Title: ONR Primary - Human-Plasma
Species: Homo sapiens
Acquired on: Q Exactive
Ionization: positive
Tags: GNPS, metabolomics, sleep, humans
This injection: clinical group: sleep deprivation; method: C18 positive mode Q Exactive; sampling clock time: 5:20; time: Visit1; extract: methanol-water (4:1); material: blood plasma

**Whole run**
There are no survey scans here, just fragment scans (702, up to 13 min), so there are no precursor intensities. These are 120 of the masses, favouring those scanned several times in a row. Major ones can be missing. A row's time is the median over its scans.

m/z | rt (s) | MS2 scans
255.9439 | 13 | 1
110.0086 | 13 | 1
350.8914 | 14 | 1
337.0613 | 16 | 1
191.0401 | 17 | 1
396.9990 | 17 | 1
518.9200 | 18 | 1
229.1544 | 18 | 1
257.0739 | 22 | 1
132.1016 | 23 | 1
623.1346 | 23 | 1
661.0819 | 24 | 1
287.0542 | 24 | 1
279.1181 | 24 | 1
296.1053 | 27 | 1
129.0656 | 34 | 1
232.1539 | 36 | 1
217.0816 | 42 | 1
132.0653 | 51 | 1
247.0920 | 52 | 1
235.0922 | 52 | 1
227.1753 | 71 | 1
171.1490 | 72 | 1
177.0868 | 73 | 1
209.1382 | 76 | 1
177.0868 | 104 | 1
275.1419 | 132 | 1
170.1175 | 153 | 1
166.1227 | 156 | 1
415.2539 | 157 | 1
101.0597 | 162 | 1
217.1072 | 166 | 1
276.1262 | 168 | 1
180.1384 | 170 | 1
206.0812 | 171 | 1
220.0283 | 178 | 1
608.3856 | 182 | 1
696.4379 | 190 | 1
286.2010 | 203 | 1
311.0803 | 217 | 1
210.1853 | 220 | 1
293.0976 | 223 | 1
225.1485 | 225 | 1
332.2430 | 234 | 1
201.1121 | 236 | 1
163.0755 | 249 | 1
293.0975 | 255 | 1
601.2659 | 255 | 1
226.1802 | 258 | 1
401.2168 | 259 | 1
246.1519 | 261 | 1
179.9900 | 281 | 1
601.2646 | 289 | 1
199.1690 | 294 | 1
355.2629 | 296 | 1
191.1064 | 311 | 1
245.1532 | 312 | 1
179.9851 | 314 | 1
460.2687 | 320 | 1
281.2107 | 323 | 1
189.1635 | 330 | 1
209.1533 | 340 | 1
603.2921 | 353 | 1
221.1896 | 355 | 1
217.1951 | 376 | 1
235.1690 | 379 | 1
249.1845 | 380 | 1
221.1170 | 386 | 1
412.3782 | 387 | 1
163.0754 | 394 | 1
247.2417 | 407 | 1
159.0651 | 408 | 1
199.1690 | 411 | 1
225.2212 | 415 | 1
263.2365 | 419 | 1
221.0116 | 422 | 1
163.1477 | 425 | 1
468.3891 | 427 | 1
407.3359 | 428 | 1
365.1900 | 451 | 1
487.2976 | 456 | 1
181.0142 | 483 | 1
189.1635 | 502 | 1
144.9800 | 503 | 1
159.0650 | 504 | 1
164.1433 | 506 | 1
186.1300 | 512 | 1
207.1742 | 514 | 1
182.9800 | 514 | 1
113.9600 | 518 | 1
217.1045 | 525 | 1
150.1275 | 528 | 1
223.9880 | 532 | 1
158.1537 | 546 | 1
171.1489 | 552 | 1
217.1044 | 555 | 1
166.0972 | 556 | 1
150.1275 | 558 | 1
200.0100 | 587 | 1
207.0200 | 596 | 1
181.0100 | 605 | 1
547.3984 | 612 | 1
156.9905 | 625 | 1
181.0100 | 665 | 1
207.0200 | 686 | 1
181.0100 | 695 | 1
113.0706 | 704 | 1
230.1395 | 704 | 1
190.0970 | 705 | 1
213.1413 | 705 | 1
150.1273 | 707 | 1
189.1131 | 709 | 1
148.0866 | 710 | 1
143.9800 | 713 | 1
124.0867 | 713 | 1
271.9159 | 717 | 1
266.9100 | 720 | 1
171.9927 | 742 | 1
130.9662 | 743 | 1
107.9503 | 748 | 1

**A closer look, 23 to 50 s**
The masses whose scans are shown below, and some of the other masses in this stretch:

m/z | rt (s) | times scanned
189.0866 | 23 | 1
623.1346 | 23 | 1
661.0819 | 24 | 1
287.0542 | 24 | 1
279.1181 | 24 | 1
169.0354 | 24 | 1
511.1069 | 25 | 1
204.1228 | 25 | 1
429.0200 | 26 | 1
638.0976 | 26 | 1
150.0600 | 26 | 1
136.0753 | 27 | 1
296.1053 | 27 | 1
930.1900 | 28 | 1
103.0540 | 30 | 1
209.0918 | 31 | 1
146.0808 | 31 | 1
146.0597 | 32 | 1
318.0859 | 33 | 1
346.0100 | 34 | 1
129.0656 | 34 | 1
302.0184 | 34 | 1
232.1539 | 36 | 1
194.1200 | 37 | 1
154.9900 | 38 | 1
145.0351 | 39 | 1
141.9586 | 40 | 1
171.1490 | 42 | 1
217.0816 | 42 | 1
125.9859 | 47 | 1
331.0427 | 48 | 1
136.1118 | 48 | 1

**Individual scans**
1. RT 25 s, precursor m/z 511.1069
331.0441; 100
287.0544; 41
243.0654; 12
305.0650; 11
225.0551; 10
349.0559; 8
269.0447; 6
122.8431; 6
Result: Losses from the precursor: C6H12O6 to 331.0441. Tentative formulas, best first: C22H23O14+ 0.88. Assuming C22H23O14+: assigned ions: 349.0559 C16H13O9+, 331.0441 C16H11O8+, 305.0650 C15H13O7+, 287.0544 C15H11O6+, 269.0447 C15H9O5+, 243.0654 C14H11O4+, 225.0551 C14H9O3+. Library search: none.

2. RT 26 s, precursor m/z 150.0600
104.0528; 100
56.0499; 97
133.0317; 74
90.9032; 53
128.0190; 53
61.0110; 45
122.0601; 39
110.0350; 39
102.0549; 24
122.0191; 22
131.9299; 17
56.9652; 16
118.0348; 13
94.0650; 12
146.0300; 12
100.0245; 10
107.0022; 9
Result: Losses from the precursor: CH4O to 118.0348. Fragments with one fitting formula: 102.0549 C4H8NO2+, 56.0499 C3H6N+. No confident formula. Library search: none.

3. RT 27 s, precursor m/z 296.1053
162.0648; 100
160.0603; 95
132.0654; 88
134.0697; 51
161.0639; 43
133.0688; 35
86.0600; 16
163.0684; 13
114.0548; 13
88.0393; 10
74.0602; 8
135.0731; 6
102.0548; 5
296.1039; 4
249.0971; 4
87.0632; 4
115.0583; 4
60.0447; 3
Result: Fragments with one fitting formula: 132.0654 C5H10NO3+, 114.0548 C5H8NO2+, 102.0548 C4H8NO2+, 88.0393 C3H6NO2+, 86.0600 C4H8NO+, 74.0602 C3H8NO+. No confident formula. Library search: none.

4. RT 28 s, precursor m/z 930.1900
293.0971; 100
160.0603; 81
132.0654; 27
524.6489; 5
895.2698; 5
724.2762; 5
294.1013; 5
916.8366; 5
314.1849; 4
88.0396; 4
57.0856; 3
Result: Fragments with one fitting formula: 160.0603 C6H10NO4+, 132.0654 C5H10NO3+. No confident formula. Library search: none.

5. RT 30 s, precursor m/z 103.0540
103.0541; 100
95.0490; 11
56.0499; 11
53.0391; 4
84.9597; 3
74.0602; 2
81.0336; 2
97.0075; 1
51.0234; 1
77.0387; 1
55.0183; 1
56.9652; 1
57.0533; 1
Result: The ion is C8H7+.

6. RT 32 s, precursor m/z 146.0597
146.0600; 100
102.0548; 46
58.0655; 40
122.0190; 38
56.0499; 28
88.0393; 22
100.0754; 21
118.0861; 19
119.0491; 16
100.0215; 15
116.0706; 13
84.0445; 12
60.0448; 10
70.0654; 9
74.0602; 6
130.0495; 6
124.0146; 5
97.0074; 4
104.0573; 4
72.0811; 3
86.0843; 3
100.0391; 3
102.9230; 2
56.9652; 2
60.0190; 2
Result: Best ion formula, uncertain: C9H8NO+. May be an in-source fragment.

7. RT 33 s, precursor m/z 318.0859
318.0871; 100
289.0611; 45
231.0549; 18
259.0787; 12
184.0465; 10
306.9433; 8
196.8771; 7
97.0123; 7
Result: Tentative formulas, best first: C9H22NO7P2+ 0.18. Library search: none.

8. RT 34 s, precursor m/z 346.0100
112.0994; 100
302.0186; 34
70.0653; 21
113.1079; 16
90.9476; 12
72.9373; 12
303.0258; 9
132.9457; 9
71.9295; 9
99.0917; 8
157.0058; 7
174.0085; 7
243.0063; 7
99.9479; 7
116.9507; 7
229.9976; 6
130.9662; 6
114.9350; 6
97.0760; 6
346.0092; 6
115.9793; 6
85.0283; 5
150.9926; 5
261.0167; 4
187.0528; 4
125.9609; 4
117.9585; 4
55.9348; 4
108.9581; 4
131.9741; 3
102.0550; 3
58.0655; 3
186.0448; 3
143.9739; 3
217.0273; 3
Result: Reads as iron adduct ion (FeC10H14N2O8+). Estimated probability 0.61.

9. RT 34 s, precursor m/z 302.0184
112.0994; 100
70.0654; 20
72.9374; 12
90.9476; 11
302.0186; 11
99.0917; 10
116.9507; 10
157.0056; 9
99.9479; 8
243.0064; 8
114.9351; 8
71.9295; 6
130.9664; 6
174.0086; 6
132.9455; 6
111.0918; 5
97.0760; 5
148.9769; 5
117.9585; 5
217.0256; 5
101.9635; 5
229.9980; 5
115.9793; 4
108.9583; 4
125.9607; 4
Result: Fragments with one fitting formula: 99.0917 C5H11N2+, 97.0760 C5H9N2+, 70.0654 C4H8N+. No confident formula. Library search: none.

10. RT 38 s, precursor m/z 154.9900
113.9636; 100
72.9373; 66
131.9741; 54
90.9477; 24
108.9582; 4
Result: Likely inorganic or metal-containing ion. Estimated probability 0.80.

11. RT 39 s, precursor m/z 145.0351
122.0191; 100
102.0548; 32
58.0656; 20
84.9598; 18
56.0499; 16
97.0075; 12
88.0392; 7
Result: Fragments with one fitting formula: 88.0392 C3H6NO2+. No confident formula. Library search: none.

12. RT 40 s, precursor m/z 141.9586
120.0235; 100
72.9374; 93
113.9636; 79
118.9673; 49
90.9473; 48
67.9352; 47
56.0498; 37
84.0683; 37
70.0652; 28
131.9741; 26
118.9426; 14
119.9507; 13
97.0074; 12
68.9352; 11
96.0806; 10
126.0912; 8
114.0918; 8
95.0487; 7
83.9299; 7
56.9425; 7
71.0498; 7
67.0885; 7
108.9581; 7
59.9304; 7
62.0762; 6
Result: Likely inorganic or metal-containing ion. Estimated probability 0.80.

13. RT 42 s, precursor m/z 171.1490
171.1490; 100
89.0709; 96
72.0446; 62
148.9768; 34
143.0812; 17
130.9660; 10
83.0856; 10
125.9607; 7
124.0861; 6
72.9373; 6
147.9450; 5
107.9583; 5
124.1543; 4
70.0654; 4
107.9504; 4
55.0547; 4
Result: [M+H]+ of C9H18N2O; best candidate, uncertain: 3-Cyclohexyl-1,1-dimethylurea, CN(C)C(=O)NC1CCCCC1. Estimated probability 0.55.
Peaks: 171.1490 C9H19N2O+ (precursor); 89.0709 C3H9N2O+; 83.0856 C6H11+; 72.0446 C3H6NO+; 70.0654 C4H8N+
Ranked candidates for C9H18N2O [M+H]+: 3-Cyclohexyl-1,1-dimethylurea, CN(C)C(=O)NC1CCCCC1: 0.55; other: 0.45

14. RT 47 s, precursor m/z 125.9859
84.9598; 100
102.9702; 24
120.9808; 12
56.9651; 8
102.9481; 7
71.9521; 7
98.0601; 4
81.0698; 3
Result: Reads as calcium adduct ion (CaC3H4NO2+). Estimated probability 0.65.

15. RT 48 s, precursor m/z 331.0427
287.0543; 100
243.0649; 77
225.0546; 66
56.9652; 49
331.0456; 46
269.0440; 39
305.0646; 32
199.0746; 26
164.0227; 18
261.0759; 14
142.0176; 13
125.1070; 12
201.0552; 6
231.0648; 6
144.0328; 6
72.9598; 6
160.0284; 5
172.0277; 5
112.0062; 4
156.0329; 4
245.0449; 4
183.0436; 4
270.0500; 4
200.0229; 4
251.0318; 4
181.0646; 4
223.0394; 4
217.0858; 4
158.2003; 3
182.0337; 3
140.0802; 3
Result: Fragments with one fitting formula: 125.1070 C7H13N2+. Tentative formulas, best first: C17H12FO4S+ 0.09. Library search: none.

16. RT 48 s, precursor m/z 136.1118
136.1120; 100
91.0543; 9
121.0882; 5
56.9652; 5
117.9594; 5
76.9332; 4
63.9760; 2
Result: The ion is C9H14N+.

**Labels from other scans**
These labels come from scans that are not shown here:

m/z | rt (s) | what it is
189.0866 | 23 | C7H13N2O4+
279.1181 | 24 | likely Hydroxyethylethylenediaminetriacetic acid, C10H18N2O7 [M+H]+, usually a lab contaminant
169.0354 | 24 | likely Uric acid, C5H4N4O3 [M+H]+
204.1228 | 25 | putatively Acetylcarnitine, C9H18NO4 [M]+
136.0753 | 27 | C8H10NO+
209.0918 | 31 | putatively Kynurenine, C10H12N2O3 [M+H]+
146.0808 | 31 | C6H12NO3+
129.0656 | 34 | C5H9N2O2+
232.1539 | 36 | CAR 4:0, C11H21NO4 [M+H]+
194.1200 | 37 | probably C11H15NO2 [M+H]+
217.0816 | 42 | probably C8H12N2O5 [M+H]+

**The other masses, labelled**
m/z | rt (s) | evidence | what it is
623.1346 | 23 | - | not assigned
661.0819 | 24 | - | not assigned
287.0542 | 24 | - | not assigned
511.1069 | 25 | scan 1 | not assigned
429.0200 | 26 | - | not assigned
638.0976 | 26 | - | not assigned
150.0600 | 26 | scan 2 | not assigned
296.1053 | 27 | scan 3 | not assigned
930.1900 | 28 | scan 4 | not assigned
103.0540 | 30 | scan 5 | probably C8H7+
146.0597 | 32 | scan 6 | tentatively C9H8NO+
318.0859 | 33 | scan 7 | not assigned
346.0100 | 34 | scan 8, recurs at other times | probably an iron adduct ion (perhaps background, or a peak's tail)
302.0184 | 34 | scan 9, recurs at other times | not assigned (perhaps background, or a peak's tail)
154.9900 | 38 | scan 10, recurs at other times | probably an inorganic or metal-containing ion (perhaps background, or a peak's tail)
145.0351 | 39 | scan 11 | not assigned
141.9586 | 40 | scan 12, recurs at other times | probably an inorganic or metal-containing ion (perhaps background, or a peak's tail)
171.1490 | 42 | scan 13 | tentatively 3-Cyclohexyl-1,1-dimethylurea, C9H18N2O [M+H]+
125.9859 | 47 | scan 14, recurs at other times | probably a calcium adduct ion (perhaps background, or a peak's tail)
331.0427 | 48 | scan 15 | not assigned
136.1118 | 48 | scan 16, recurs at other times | probably C9H14N+ (perhaps background, or a peak's tail)